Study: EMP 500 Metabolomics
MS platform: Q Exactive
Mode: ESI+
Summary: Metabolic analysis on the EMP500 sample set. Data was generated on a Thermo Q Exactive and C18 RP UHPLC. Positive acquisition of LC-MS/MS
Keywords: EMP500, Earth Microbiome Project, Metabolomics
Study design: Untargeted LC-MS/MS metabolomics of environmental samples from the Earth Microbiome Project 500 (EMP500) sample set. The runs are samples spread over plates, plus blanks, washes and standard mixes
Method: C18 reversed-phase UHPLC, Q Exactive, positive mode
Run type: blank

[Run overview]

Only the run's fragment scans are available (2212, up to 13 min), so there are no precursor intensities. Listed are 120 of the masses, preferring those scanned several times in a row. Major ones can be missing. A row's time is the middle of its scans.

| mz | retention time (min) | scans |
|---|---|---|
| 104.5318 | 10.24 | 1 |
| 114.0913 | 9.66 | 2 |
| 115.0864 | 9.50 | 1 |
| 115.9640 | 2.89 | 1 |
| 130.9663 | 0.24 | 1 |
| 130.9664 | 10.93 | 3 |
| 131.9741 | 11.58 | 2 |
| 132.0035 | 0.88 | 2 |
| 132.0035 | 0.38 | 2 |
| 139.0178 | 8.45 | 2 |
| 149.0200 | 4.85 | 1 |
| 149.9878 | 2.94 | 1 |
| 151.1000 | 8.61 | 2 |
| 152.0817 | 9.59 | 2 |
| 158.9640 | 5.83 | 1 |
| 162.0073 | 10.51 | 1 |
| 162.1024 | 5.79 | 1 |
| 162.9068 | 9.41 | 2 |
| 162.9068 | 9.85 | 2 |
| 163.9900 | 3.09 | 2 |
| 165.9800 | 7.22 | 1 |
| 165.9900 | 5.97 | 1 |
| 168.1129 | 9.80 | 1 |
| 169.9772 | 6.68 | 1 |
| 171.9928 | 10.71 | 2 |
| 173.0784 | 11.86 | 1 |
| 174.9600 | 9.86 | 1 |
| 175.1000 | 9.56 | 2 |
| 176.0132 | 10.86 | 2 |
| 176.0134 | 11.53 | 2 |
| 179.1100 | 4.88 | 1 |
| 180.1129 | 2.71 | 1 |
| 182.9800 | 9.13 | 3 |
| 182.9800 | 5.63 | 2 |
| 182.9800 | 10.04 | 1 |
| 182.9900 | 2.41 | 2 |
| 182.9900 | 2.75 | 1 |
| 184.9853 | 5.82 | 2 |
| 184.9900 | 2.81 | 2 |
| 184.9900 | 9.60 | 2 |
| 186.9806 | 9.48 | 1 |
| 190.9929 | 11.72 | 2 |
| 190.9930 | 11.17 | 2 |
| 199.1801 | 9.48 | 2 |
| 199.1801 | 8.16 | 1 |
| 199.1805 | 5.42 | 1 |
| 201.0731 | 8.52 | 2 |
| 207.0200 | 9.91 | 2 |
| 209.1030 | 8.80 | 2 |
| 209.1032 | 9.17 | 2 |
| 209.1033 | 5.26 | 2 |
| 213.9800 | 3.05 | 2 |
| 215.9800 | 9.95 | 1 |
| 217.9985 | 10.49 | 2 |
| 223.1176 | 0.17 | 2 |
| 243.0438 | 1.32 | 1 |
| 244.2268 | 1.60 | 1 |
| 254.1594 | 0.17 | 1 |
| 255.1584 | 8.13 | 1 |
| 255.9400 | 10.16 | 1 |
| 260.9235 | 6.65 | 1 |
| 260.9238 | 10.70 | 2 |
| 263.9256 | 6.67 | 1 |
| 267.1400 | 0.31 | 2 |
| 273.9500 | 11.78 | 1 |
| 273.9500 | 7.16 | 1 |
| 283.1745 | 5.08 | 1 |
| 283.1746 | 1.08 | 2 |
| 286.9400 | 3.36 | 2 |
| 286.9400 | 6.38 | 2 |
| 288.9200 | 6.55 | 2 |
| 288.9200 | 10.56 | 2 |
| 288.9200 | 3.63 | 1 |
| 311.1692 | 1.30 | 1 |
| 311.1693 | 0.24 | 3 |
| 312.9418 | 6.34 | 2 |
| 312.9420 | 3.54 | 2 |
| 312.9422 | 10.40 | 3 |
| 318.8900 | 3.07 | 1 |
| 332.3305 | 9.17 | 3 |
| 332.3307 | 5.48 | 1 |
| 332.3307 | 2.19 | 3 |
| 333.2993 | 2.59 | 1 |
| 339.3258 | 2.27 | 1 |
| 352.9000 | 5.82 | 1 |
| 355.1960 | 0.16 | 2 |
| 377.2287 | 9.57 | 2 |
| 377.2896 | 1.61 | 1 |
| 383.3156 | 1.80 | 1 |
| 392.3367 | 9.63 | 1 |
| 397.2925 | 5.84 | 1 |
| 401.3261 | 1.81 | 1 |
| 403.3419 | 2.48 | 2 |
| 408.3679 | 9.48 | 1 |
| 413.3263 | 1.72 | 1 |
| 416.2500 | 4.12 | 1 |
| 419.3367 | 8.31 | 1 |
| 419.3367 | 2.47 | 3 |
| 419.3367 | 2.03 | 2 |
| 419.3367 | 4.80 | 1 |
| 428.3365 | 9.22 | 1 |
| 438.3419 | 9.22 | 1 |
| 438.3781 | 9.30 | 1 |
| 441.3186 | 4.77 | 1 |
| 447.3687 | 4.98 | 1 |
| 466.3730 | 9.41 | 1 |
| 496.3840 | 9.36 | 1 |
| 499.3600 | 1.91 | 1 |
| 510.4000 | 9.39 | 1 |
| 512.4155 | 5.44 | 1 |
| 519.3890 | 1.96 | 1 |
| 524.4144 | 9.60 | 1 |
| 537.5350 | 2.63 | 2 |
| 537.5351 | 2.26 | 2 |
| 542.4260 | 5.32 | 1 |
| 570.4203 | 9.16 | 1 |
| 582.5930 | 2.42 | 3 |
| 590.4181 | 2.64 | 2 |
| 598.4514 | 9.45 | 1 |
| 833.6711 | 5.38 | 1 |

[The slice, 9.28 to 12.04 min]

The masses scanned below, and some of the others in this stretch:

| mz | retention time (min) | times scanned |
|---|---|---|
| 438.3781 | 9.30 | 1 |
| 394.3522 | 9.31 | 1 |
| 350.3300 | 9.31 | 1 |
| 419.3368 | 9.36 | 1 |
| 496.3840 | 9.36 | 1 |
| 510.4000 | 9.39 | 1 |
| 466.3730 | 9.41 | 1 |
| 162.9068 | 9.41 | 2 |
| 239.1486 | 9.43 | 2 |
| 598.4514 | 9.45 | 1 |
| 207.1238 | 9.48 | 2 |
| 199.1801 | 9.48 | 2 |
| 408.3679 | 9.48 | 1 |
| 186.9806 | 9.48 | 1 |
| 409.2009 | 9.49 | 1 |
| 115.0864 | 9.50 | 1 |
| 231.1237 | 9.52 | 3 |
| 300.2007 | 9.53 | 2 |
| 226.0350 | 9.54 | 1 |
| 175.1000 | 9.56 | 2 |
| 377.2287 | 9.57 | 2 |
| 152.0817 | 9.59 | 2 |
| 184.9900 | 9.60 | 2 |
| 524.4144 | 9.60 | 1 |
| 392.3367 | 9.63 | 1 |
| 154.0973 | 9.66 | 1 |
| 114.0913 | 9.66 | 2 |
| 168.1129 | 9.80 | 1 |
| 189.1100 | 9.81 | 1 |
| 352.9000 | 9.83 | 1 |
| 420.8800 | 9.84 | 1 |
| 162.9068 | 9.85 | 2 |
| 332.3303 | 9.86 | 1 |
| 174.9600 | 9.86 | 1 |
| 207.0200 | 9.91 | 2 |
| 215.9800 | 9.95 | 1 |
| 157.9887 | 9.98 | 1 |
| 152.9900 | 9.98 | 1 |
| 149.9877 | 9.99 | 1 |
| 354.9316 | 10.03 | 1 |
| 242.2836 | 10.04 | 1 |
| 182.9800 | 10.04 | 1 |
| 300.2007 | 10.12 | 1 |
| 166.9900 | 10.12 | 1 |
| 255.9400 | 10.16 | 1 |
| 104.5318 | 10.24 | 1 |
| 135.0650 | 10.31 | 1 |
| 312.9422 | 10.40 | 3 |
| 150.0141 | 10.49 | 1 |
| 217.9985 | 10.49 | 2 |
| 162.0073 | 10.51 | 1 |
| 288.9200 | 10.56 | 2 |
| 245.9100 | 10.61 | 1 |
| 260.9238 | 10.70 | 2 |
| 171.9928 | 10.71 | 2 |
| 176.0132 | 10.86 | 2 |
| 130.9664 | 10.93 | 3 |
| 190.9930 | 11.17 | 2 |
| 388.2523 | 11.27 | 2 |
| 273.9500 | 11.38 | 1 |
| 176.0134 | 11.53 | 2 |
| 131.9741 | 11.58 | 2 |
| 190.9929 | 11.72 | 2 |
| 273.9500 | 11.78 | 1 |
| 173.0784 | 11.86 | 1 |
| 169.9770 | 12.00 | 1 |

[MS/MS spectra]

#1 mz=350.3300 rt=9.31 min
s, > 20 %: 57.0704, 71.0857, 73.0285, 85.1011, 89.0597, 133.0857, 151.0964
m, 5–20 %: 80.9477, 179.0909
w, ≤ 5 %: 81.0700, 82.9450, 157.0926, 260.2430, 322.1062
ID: Small ions: 89.0597 C4H9O2+, 85.1011 C6H13+, 73.0285 C3H5O2+, 71.0857 C5H11+, 57.0704 C4H9+. Possible markers: 89.0597 (polyethylene glycol unit). No confident formula. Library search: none.

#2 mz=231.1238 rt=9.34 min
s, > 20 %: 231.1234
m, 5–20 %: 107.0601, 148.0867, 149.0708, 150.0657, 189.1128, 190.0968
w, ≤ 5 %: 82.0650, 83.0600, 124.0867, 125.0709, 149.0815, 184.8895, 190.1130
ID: The ion is C12H15N4O+.
Peak assignments: m/z 82.0650 C5H8N+; m/z 83.0600 C4H7N2+; m/z 107.0601 C6H7N2+; m/z 124.0867 C6H10N3+; m/z 125.0709 C6H9N2O+; m/z 148.0867 C8H10N3+; m/z 149.0708 C8H9N2O+; m/z 149.0815 C7H9N4+; m/z 150.0657 C7H8N3O+; m/z 189.1128 C10H13N4+; m/z 190.0968 C10H12N3O+; m/z 231.1234 C12H15N4O+ (precursor)

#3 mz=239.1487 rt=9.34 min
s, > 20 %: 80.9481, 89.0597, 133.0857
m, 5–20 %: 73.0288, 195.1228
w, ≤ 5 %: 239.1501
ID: pentaethylene glycol, OCCOCCOCCOCCOCCO or a close isomer (C10H22O6, [M+H]+). Likely class: Organooxygen compounds.
Peak assignments: m/z 73.0288 C3H5O2+; m/z 89.0597 C4H9O2+; m/z 133.0857 C6H13O3+; m/z 195.1228 C8H19O5+; m/z 239.1501 C10H23O6+ (precursor)
Possible structures for C10H22O6 [M+H]+ (probability): pentaethylene glycol, OCCOCCOCCOCCOCCO, p=45%; none of these, p=55%

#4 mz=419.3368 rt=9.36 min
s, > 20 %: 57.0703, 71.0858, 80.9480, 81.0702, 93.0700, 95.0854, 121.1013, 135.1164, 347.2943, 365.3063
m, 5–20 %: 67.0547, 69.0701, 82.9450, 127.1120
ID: Likely formula C23H46O6 ([M+H]+, ion C23H47O6+). Likely class: Fatty Acyls.
Peak assignments: m/z 57.0703 C4H9+; m/z 67.0547 C5H7+; m/z 69.0701 C5H9+; m/z 71.0858 C5H11+; m/z 81.0702 C6H9+; m/z 93.0700 C7H9+; m/z 95.0854 C7H11+; m/z 121.1013 C9H13+; m/z 127.1120 C8H15O+; m/z 135.1164 C10H15+; m/z 347.2943 C23H39O2+; m/z 365.3063 C23H41O3+
Possible structures for C23H46O6 [M+H]+ (probability): 9,10,12,13-tetrahydroxytricosanoic acid, CCCCCCCCCCC(O)C(O)CC(O)C(O)CCCCCCCC(=O)O, p=11%; CCCCCCCC(O)C(O)CCC(O)C(O)CCCCCCCCCC(=O)O (in silico), p=7%; none of these, p=82%

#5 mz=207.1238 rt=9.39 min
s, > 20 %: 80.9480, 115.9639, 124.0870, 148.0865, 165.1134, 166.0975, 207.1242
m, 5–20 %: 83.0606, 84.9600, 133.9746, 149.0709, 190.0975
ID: The ion is C10H15N4O+.
Peak assignments: m/z 83.0606 C4H7N2+; m/z 124.0870 C6H10N3+; m/z 148.0865 C8H10N3+; m/z 149.0709 C8H9N2O+; m/z 165.1134 C8H13N4+; m/z 166.0975 C8H12N3O+; m/z 190.0975 C10H12N3O+; m/z 207.1242 C10H15N4O+ (precursor)

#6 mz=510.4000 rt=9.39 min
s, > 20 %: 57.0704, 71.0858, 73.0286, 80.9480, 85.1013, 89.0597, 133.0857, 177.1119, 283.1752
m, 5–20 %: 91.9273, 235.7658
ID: Likely formula C26H52O8 ([M+NH4]+, ion C26H56NO8+). Likely class: Carboxylic acids and derivatives.
Peak assignments: m/z 57.0704 C4H9+; m/z 71.0858 C5H11+; m/z 73.0286 C3H5O2+; m/z 85.1013 C6H13+; m/z 89.0597 C4H9O2+; m/z 133.0857 C6H13O3+; m/z 177.1119 C8H17O4+; m/z 283.1752 C12H27O7+
Possible structures for C26H52O8 [M+NH4]+ (probability): CCCCCCCCCCCCCOCCOCCOCCOCCOCCOCCOC=O (in silico), p=5%; CCCCCCCCCCCCCC(=O)OCCOCCOCCOCCOCCOCCO, p=5%; none of these, p=90%

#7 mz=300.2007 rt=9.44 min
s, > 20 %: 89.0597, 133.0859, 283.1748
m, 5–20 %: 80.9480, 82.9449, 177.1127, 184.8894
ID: C12H26O7, seen as [M+NH4]+; assigned to Hexaethylene glycol, OCCOCCOCCOCCOCCOCCO.
Peak assignments: m/z 89.0597 C4H9O2+ from *CCOCCO; m/z 133.0859 C6H13O3+ from *CCOCCOCCO; m/z 283.1748 C12H27O7+
Possible structures for C12H26O7 [M+NH4]+ (probability): Hexaethylene glycol, OCCOCCOCCOCCOCCOCCO, p=92%; none of these, p=8%

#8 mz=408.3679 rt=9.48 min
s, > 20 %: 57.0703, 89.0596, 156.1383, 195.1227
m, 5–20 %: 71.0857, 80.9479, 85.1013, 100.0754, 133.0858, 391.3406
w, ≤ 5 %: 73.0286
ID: The ion is C22H50NO5+. Likely class: Organooxygen compounds.
Peak assignments: m/z 57.0703 C4H9+; m/z 71.0857 C5H11+; m/z 73.0286 C3H5O2+; m/z 85.1013 C6H13+; m/z 156.1383 C9H18NO+; m/z 195.1227 C8H19O5+; m/z 391.3406 C22H47O5+

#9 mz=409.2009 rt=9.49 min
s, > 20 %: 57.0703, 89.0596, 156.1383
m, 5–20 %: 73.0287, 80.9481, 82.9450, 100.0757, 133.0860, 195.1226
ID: Small ions: 156.1383 C9H18NO+, 133.0860 C6H13O3+, 100.0757 C5H10NO+, 89.0596 C4H9O2+, 73.0287 C3H5O2+, 57.0703 C4H9+. Possible markers: 89.0596 (polyethylene glycol unit). No confident formula. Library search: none.

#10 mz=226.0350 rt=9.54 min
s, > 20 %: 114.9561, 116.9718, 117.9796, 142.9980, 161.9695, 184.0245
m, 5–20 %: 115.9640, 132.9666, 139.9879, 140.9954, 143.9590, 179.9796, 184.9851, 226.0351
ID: Likely inorganic or metal-containing ion. A better scan would help confirm this.

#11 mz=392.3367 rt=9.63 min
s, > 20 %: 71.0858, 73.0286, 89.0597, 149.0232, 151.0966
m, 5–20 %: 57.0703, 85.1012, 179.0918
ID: Best ion formula, uncertain: C21H46NO5+.
Peak assignments: m/z 57.0703 C4H9+; m/z 71.0858 C5H11+; m/z 73.0286 C3H5O2+; m/z 85.1012 C6H13+; m/z 151.0966 C6H15O4+; m/z 179.0918 C7H15O5+

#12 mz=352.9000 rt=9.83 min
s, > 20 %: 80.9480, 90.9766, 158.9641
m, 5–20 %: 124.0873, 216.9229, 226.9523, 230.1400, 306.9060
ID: Likely inorganic or metal-containing ion.

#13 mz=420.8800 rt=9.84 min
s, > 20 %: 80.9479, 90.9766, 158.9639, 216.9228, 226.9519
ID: Likely inorganic or metal-containing ion.

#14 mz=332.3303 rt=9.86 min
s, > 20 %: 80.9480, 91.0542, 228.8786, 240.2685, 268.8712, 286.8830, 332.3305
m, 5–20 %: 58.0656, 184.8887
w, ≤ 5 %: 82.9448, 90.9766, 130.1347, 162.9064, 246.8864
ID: The ion is C23H42N+. A better scan would help confirm this.

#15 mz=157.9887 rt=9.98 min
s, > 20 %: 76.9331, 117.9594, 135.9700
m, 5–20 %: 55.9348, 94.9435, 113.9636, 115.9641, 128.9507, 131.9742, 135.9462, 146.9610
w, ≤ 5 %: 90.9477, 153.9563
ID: Likely inorganic or metal-containing ion.

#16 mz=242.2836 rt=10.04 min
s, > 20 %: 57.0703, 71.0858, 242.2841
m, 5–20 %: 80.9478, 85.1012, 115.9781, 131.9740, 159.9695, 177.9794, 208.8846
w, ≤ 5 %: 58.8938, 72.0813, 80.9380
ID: The ion is C16H36N+. A better scan would help confirm this.

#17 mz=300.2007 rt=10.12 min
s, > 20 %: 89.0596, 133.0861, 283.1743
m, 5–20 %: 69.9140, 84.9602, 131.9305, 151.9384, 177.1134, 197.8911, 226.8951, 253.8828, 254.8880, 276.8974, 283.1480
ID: Likely Hexaethylene glycol, OCCOCCOCCOCCOCCOCCO (C12H26O7, [M+NH4]+). Likely class: Organooxygen compounds. A better scan would help confirm this.
Peak assignments: m/z 89.0596 C4H9O2+ from *CCOCCO; m/z 133.0861 C6H13O3+ from *CCOCCOCCO; m/z 283.1743 C12H27O7+
Possible structures for C12H26O7 [M+NH4]+ (probability): Hexaethylene glycol, OCCOCCOCCOCCOCCOCCO, p=85%; none of these, p=15%

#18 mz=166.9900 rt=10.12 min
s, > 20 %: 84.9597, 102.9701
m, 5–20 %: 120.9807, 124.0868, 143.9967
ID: Likely inorganic or metal-containing ion.

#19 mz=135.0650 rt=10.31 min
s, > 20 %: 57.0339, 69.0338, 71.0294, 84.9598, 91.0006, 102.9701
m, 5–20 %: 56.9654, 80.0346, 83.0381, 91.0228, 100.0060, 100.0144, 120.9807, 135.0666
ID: The ion is C5H11O4+. Some main peaks are unassigned, so the spectrum may be mixed.

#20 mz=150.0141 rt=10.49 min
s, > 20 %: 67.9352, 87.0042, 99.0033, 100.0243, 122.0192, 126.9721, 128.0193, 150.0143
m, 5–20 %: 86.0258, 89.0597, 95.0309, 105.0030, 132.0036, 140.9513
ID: Mass differences fit H2O to 132.0036, CO to 122.0192. No confident formula. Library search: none.

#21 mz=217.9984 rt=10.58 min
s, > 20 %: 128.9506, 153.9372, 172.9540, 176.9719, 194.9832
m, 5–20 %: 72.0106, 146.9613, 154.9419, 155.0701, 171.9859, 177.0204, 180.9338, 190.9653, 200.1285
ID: Likely inorganic or metal-containing ion.

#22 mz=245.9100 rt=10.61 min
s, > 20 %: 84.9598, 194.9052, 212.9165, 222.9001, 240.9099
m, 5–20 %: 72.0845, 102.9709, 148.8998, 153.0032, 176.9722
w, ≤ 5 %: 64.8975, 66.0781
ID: Likely inorganic or metal-containing ion.

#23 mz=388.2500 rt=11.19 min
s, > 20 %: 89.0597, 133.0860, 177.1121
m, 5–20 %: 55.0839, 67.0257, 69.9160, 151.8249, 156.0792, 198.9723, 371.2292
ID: Small ions: 133.0860 C6H13O3+, 89.0597 C4H9O2+. Possible markers: 133.0860 (polyethylene glycol unit), 89.0597 (polyethylene glycol unit). No confident formula. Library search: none.

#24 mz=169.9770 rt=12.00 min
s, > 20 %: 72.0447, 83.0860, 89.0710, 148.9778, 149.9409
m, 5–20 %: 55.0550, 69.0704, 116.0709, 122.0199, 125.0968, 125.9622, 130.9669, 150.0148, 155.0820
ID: Likely inorganic or metal-containing ion. A better scan would help confirm this.

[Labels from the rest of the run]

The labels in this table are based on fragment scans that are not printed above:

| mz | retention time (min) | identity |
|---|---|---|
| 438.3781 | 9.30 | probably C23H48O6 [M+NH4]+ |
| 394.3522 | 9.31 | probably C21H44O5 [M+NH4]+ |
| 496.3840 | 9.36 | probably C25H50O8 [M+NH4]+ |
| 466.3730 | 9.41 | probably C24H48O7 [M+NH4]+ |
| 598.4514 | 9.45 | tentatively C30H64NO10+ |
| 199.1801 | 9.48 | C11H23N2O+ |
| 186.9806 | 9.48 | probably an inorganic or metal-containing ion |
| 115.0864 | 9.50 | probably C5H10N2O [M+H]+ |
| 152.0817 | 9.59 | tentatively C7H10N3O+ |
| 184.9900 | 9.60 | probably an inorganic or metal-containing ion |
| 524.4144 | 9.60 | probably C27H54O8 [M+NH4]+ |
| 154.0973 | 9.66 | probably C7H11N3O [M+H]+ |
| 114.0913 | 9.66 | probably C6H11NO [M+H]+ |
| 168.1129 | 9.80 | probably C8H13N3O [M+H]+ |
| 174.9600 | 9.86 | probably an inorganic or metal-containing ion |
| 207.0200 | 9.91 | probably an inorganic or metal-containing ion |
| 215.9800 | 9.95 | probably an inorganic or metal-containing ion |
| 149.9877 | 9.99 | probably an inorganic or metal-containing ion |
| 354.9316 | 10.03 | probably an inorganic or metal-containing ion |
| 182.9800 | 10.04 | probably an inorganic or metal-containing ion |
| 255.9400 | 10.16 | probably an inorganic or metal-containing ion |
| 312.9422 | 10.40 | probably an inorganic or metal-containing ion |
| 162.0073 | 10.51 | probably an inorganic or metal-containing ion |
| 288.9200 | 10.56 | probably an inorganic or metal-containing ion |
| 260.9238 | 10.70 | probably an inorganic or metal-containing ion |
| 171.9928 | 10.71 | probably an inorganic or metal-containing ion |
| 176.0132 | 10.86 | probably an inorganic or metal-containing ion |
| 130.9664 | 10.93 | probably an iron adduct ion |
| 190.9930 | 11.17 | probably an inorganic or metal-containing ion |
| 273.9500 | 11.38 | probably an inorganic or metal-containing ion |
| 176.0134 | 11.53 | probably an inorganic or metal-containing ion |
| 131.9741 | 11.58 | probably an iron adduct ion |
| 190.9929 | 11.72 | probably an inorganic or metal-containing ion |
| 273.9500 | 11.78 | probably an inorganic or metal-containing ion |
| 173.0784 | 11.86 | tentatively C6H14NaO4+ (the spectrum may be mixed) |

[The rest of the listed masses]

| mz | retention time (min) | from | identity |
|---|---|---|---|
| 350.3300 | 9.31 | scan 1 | unlabelled |
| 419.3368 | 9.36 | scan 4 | probably C23H46O6 [M+H]+ |
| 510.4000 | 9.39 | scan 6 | probably C26H52O8 [M+NH4]+ |
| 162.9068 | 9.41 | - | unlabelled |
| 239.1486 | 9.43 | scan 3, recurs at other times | pentaethylene glycol or an isomer, C10H22O6 [M+H]+, usually a lab contaminant (perhaps background, or a peak's tail) |
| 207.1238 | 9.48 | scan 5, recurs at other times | C10H15N4O+ (perhaps background, or a peak's tail) |
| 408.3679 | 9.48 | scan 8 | C22H50NO5+ |
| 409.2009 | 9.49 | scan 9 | unlabelled |
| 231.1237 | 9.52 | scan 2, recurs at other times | C12H15N4O+ (perhaps background, or a peak's tail) |
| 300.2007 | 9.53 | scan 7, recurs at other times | Hexaethylene glycol, C12H26O7 [M+NH4]+, usually a lab contaminant (perhaps background, or a peak's tail) |
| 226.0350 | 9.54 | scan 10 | probably an inorganic or metal-containing ion |
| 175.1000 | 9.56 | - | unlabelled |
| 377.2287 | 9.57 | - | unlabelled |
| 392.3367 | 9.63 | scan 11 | tentatively C21H46NO5+ |
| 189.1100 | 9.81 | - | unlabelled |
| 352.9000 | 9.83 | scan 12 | probably an inorganic or metal-containing ion |
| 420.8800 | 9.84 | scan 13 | probably an inorganic or metal-containing ion |
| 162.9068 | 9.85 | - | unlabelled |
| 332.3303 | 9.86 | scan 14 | probably C23H42N+ |
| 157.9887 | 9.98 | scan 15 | probably an inorganic or metal-containing ion |
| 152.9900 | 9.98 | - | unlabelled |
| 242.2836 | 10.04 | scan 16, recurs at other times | probably C16H36N+ (perhaps background, or a peak's tail) |
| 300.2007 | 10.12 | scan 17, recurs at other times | likely Hexaethylene glycol, C12H26O7 [M+NH4]+, usually a lab contaminant (perhaps background, or a peak's tail) |
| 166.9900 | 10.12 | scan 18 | probably an inorganic or metal-containing ion |
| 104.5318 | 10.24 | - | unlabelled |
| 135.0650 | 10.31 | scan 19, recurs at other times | probably C5H11O4+ (the spectrum may be mixed) (perhaps background, or a peak's tail) |
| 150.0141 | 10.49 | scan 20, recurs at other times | unlabelled (perhaps background, or a peak's tail) |
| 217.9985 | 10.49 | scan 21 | probably an inorganic or metal-containing ion |
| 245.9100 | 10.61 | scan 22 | probably an inorganic or metal-containing ion |
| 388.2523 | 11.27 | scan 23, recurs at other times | unlabelled (perhaps background, or a peak's tail) |
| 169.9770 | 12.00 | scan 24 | probably an inorganic or metal-containing ion |